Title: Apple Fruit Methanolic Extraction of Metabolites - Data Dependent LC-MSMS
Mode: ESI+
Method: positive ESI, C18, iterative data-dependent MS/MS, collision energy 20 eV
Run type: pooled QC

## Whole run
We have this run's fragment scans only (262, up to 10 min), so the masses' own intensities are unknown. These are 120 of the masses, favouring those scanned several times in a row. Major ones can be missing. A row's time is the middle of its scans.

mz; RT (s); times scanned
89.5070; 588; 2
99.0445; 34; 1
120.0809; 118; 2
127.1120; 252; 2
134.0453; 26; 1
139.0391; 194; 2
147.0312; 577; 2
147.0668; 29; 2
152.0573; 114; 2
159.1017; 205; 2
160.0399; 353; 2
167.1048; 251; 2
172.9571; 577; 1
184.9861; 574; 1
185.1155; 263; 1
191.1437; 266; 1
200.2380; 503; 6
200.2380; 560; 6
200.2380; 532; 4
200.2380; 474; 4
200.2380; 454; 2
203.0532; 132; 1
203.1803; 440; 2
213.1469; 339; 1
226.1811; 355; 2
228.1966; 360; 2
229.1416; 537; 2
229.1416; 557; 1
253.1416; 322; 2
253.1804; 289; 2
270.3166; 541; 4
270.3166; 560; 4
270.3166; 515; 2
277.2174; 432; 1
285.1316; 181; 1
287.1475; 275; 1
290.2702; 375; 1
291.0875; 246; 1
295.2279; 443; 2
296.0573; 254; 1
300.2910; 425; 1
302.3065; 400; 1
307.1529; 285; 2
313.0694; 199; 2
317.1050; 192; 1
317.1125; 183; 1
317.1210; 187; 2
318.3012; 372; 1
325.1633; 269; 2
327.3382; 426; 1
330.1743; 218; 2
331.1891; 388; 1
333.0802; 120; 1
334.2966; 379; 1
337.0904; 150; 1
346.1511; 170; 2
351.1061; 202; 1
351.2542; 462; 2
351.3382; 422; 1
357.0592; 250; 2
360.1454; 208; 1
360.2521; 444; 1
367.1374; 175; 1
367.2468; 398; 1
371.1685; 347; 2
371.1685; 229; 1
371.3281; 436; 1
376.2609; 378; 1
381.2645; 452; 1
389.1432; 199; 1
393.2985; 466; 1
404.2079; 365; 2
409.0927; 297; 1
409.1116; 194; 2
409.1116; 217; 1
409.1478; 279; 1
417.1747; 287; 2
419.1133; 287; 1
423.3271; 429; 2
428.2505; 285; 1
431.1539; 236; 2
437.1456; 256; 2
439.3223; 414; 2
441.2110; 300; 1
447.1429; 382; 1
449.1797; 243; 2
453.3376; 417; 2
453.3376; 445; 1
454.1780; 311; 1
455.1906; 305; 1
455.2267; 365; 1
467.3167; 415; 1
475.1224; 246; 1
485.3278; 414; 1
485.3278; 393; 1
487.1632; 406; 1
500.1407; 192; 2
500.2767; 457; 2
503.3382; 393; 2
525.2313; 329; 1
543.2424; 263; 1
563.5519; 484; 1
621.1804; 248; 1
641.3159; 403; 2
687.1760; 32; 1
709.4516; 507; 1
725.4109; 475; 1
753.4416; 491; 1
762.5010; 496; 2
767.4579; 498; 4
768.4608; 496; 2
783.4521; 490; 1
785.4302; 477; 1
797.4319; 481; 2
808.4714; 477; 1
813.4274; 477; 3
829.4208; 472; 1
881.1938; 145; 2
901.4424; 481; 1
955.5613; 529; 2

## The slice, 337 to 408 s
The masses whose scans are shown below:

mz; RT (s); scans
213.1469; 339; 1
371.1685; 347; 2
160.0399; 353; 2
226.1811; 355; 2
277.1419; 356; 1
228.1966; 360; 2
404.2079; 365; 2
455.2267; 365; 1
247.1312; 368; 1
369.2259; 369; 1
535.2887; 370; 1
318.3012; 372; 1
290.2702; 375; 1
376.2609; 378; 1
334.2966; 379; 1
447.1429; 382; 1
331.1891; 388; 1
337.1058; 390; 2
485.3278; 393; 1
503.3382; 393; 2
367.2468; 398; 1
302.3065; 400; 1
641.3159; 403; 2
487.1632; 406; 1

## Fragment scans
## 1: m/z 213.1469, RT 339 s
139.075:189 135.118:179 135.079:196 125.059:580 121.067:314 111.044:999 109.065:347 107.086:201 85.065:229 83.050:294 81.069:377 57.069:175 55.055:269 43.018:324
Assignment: By mass alone: 81.069 C6H9+, 57.069 C4H9+, 55.055 C4H7+, 43.018 C2H3O+.

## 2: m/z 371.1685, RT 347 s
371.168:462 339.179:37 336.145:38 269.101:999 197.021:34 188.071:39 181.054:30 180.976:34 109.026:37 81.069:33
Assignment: Best ion formula, uncertain: C16H28NaO8+. Estimated probability 0.53.

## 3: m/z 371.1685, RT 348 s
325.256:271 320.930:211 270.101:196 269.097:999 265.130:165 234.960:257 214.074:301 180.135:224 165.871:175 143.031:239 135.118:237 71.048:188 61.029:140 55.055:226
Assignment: By mass alone: 135.118 C10H15+, 61.029 C2H5O2+, 55.055 C4H7+.

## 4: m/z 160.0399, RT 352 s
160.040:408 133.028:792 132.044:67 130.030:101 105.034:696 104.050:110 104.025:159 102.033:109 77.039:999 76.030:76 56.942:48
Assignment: Best ion formula, uncertain: C9H6NO2+. Estimated probability 0.79.
Assigned peaks: m/z 77.039 C6H5+ (loss of C3HNO2); m/z 104.025 C7H4O+•; m/z 104.050 C7H6N+ (loss of C2O2); m/z 105.034 C7H5O+ (loss of C2HNO); m/z 132.044 C8H6NO+ (loss of CO); m/z 133.028 C8H5O2+ (loss of HCN); m/z 160.040 precursor

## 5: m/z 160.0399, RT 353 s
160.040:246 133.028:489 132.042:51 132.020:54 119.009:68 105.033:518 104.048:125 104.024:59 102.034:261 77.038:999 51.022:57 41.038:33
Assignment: Best ion formula, uncertain: C9H6NO2+. Estimated probability 0.79.
Assigned peaks: m/z 77.038 C6H5+ (loss of C3HNO2); m/z 102.034 C7H4N+ (loss of C2H2O2); m/z 105.033 C7H5O+ (loss of C2HNO); m/z 133.028 C8H5O2+ (loss of HCN); m/z 160.040 precursor

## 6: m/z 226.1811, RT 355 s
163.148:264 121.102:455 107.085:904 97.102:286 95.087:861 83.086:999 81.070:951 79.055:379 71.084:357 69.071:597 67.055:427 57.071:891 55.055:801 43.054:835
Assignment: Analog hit: FA 13:1;O2 | [M+H-H2O]+ | delta -0.9840 | +HN -O. Ion formula C13H24NO2+. The formula is firmer than the structure.
Assigned peaks: m/z 55.055 C4H7+; m/z 67.055 C5H7+; m/z 69.071 C5H9+; m/z 79.055 C6H7+; m/z 81.070 C6H9+; m/z 83.086 C6H11+; m/z 97.102 C7H13+; m/z 107.085 C8H11+; m/z 121.102 C9H13+; m/z 163.148 C12H19+ (loss of CH5NO2)

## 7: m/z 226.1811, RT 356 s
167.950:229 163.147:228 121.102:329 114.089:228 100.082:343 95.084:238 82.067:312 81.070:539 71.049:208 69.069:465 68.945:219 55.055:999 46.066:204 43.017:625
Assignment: The ion is C13H24NO2+. Estimated probability 0.97.
Assigned peaks: m/z 43.017 C2H3O+; m/z 55.055 C4H7+; m/z 69.069 C5H9+; m/z 71.049 C4H7O+; m/z 81.070 C6H9+; m/z 121.102 C9H13+

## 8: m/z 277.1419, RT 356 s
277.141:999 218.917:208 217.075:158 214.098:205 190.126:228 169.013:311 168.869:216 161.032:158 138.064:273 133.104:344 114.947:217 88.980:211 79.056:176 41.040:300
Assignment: No annotation.

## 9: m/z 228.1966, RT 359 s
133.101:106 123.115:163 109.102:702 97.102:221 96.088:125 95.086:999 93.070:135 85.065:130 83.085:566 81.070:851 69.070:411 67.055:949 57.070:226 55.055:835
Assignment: The ion is C13H26NO2+. Estimated probability 1.00.
Assigned peaks: m/z 55.055 C4H7+; m/z 57.070 C4H9+; m/z 67.055 C5H7+; m/z 69.070 C5H9+; m/z 81.070 C6H9+; m/z 83.085 C6H11+; m/z 85.065 C5H9O+; m/z 93.070 C7H9+; m/z 95.086 C7H11+; m/z 97.102 C7H13+; m/z 109.102 C8H13+; m/z 133.101 C10H13+

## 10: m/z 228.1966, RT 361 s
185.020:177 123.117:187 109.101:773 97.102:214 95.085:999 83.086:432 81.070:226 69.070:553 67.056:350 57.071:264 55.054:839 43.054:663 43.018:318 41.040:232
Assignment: The ion is C13H26NO2+. Estimated probability 1.00.
Assigned peaks: m/z 43.018 C2H3O+; m/z 43.054 C3H7+; m/z 55.054 C4H7+; m/z 69.070 C5H9+; m/z 81.070 C6H9+; m/z 83.086 C6H11+; m/z 95.085 C7H11+; m/z 97.102 C7H13+; m/z 109.101 C8H13+; m/z 123.117 C9H15+

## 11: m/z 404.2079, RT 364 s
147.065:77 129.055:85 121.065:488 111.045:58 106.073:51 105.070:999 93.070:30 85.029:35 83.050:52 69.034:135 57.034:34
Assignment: Ion C22H30NO6+, likely [M+NH4]+ of C22H26O6; structure open. Estimated probability 0.98.
Candidates for C22H26O6 [M+NH4]+, with the chance of each: Cc1ccc(C2OC3COC(c4ccc(C)cc4)OC3C(C(O)CO)O2)cc1 (29%); Cc1ccc(C2OCC(C(O)C(O)C3COC(c4ccc(C)cc4)O3)O2)cc1 (9%); Cc1ccccc1C1OC2COC(c3ccccc3C)OC2C(C(O)CO)O1 (4%); Cc1ccc(C2OCC(C3OC(c4ccc(C)cc4)OC3C(O)CO)O2)cc1 (3%); none of these (55%)
Assigned peaks: m/z 69.034 C4H5O+; m/z 83.050 C5H7O+; m/z 105.070 C8H9+; m/z 111.045 C6H7O2+; m/z 121.065 C8H9O+; m/z 129.055 C6H9O3+; m/z 147.065 C6H11O4+

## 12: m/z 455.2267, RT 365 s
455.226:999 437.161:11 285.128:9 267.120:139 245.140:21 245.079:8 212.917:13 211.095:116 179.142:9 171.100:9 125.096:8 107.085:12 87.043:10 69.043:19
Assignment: Best ion formula, uncertain: C21H36NaO9+. Estimated probability 0.88.
Assigned peaks: m/z 107.085 C8H11+; m/z 125.096 C8H13O+; m/z 171.100 C7H16NaO3+; m/z 211.095 C9H16NaO4+; m/z 245.140 C12H21O5+; m/z 267.120 C12H20NaO5+; m/z 455.226 precursor

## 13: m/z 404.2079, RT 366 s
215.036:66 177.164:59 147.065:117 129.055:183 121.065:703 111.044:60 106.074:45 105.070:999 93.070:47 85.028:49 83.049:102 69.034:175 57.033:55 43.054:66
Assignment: Ion C22H30NO6+, likely [M+NH4]+ of C22H26O6; structure open. Estimated probability 0.95.
Candidates for C22H26O6 [M+NH4]+, with the chance of each: Cc1ccc(C2OC3COC(c4ccc(C)cc4)OC3C(C(O)CO)O2)cc1 (28%); Cc1ccc(C2OCC(C(O)C(O)C3COC(c4ccc(C)cc4)O3)O2)cc1 (9%); Cc1ccccc1C1OC2COC(c3ccccc3C)OC2C(C(O)CO)O1 (4%); Cc1ccc(C2OCC(C3OC(c4ccc(C)cc4)OC3C(O)CO)O2)cc1 (3%); none of these (56%)
Assigned peaks: m/z 43.054 C3H7+; m/z 57.033 C3H5O+; m/z 69.034 C4H5O+; m/z 83.049 C5H7O+; m/z 85.028 C4H5O2+; m/z 93.070 C7H9+; m/z 105.070 C8H9+; m/z 111.044 C6H7O2+; m/z 121.065 C8H9O+; m/z 129.055 C6H9O3+; m/z 147.065 C6H11O4+; m/z 177.164 C13H21+

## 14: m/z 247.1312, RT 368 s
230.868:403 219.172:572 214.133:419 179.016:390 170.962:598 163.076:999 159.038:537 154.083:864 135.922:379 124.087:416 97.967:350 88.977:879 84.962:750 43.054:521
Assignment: By mass alone: 43.054 C3H7+.

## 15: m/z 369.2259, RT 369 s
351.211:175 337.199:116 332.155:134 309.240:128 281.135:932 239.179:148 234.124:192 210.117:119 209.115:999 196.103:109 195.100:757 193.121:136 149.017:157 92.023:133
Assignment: Precursor loses CH4O to 337.199.

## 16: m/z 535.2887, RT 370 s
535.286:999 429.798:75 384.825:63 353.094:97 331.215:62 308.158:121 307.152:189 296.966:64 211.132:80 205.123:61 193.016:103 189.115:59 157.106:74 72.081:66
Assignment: By mass alone: 72.081 C4H10N+.

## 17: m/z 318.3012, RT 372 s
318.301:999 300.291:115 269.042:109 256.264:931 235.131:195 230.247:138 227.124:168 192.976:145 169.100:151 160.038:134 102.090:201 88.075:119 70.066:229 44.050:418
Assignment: The ion is C18H40NO3+. Estimated probability 0.95.
Assigned peaks: m/z 44.050 C2H6N+; m/z 70.066 C4H8N+; m/z 88.075 C4H10NO+; m/z 230.247 C14H32NO+ (loss of C4H8O2); m/z 256.264 C16H34NO+ (loss of C2H6O2); m/z 300.291 C18H38NO2+ (loss of H2O); m/z 318.301 precursor

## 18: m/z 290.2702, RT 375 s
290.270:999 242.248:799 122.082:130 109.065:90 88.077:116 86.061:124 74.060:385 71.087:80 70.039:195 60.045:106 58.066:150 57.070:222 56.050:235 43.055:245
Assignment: Best ion formula, uncertain: C16H36NO3+. Estimated probability 0.86.
Assigned peaks: m/z 43.055 C3H7+; m/z 56.050 C3H6N+; m/z 57.070 C4H9+; m/z 58.066 C3H8N+; m/z 60.045 C2H6NO+; m/z 74.060 C3H8NO+; m/z 86.061 C4H8NO+; m/z 88.077 C4H10NO+; m/z 109.065 C7H9O+; m/z 122.082 C4H12NO3+; m/z 242.248 C15H32NO+ (loss of CH4O2); m/z 290.270 precursor

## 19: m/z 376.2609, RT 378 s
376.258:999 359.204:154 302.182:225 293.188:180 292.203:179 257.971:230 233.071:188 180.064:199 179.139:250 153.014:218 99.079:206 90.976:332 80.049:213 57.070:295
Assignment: By mass alone: 57.070 C4H9+.

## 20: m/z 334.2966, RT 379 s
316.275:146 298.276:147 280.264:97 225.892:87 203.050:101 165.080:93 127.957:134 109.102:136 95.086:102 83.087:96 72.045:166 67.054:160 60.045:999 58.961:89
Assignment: The ion is C18H40NO4+. Estimated probability 0.98.
Assigned peaks: m/z 60.045 C2H6NO+; m/z 67.054 C5H7+; m/z 72.045 C3H6NO+; m/z 95.086 C7H11+; m/z 109.102 C8H13+; m/z 280.264 C18H34NO+ (loss of 3 H2O); m/z 298.276 C18H36NO2+ (loss of 2 H2O)

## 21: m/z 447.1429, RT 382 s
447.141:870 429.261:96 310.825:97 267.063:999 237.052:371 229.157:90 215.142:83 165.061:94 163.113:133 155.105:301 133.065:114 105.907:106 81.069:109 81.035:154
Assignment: Best ion formula, uncertain: C24H24NaO7+. Estimated probability 0.55.
Assigned peaks: m/z 133.065 C9H9O+; m/z 163.113 C11H15O+; m/z 237.052 C13H10NaO3+; m/z 267.063 C14H12NaO4+; m/z 447.141 precursor

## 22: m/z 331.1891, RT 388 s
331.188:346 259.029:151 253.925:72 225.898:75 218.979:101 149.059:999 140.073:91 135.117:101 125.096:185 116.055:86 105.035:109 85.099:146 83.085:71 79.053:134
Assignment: Best ion formula, uncertain: C18H28NaO4+. Estimated probability 0.84.
Candidates for C18H28O4 [M+Na]+, with the chance of each: 5-O-Methylembelin, CCCCCCCCCCCC1=C(O)C(=O)C=C(OC)C1=O (11%); 2-(2-heptoxyethoxy)ethyl benzoate, CCCCCCCOCCOCCOC(=O)c1ccccc1 (6%); none of these (83%)
Assigned peaks: m/z 79.053 C6H7+; m/z 83.085 C6H11+; m/z 125.096 C8H13O+; m/z 135.117 C10H15+; m/z 149.059 C9H9O2+; m/z 331.188 precursor

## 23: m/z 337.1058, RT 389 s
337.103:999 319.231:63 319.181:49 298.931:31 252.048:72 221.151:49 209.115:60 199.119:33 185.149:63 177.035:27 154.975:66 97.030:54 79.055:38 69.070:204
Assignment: By mass alone: 97.030 C5H5O2+, 79.055 C6H7+, 69.070 C5H9+.

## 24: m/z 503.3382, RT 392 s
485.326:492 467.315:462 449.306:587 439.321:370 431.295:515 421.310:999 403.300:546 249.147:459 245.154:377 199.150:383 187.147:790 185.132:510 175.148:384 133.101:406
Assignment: Precursor loses H2O to 485.326, 2 H2O to 467.315, 3 H2O to 449.306, CH2O2 + H2O to 439.321. By mass alone: 133.101 C10H13+.

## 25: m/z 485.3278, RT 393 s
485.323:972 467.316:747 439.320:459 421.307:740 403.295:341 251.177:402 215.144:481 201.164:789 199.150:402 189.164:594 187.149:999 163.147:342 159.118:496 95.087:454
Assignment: Precursor loses H2O to 467.316, CH2O2 to 439.320. By mass alone: 159.118 C12H15+, 95.087 C7H11+.

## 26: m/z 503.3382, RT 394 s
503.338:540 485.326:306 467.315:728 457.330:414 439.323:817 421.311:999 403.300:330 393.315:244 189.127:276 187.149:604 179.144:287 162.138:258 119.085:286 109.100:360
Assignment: The ion is C30H47O6+. Estimated probability 0.99.
Assigned peaks: m/z 119.085 C9H11+; m/z 179.144 C12H19O+; m/z 187.149 C14H19+; m/z 393.315 C28H41O+; m/z 403.300 C29H39O+; m/z 421.311 C29H41O2+; m/z 439.323 C29H43O3+ (loss of CH2O2 + H2O); m/z 457.330 C29H45O4+ (loss of CH2O2); m/z 467.315 C30H43O4+ (loss of 2 H2O); m/z 485.326 C30H45O5+ (loss of H2O); m/z 503.338 precursor

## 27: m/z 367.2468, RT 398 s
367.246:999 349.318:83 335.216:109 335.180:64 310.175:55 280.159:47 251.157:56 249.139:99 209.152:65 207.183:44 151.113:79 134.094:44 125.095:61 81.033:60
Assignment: By mass alone: 151.113 C10H15O+.

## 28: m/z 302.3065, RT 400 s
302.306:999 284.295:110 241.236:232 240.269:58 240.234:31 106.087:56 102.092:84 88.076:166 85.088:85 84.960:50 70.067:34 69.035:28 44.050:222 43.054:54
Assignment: The ion is C18H40NO2+. Estimated probability 0.99.
Assigned peaks: m/z 43.054 C3H7+; m/z 44.050 C2H6N+; m/z 88.076 C4H10NO+; m/z 102.092 C5H12NO+; m/z 106.087 C4H12NO2+; m/z 240.234 C15H30NO+; m/z 240.269 C16H34N+ (loss of C2H6O2); m/z 284.295 C18H38NO+ (loss of H2O); m/z 302.306 precursor

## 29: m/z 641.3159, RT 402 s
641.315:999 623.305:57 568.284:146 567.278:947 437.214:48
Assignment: Best ion formula, uncertain: C40H41N4O4+. Estimated probability 0.64.
Candidates for C40H40N4O4 [M+H]+, with the chance of each: COC(=O)CCC1=C(C)c2cc3[nH]c(cc4nc(cc5[nH]c(cc1n2)c(CCC(=O)OC)c5C)C=C4C)c(C=Cc1ccccc1)c3C (7%); COC(=O)CCC1=C(C)c2cc3[nH]c(cc3C)cc3[nH]c(cc4nc(cc1n2)C(CCC(=O)OC)=C4C)c(C=Cc1ccccc1)c3C (7%); none of these (86%)
Assigned peaks: m/z 567.278 C37H35N4O2+ (loss of C3H6O2); m/z 623.305 C40H39N4O3+ (loss of H2O); m/z 641.315 precursor

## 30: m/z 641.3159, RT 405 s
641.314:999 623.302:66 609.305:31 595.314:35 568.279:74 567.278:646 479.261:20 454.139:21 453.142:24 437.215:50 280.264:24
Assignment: Best ion formula, uncertain: C40H41N4O4+. Estimated probability 0.64.
Candidates for C40H40N4O4 [M+H]+, with the chance of each: COC(=O)CCC1=C(C)c2cc3[nH]c(cc4nc(cc5[nH]c(cc1n2)c(CCC(=O)OC)c5C)C=C4C)c(C=Cc1ccccc1)c3C (7%); COC(=O)CCC1=C(C)c2cc3[nH]c(cc3C)cc3[nH]c(cc4nc(cc1n2)C(CCC(=O)OC)=C4C)c(C=Cc1ccccc1)c3C (7%); none of these (86%)
Assigned peaks: m/z 567.278 C37H35N4O2+ (loss of C3H6O2); m/z 623.302 C40H39N4O3+ (loss of H2O); m/z 641.314 precursor

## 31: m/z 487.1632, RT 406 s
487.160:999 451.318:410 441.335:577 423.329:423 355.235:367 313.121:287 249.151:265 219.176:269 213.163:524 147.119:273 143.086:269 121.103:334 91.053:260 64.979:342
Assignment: By mass alone: 143.086 C11H11+.

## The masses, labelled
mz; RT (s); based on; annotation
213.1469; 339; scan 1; unassigned
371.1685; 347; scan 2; tentatively C16H28NaO8+
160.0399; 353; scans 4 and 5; tentatively C9H6NO2+
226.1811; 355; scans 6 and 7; C13H24NO2+
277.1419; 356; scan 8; unassigned
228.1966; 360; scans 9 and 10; C13H26NO2+
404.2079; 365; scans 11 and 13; probably C22H26O6 [M+NH4]+
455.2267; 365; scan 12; tentatively C21H36NaO9+
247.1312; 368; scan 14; unassigned
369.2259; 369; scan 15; unassigned
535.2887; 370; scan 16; unassigned
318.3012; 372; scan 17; C18H40NO3+
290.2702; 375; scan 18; tentatively C16H36NO3+
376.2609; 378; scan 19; unassigned
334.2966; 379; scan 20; C18H40NO4+
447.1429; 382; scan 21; tentatively C24H24NaO7+
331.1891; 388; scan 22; tentatively C18H28NaO4+
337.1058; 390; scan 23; unassigned
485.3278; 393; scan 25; unassigned
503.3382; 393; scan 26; C30H47O6+
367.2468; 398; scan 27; unassigned
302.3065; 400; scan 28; C18H40NO2+
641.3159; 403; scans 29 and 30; tentatively C40H41N4O4+
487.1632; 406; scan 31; unassigned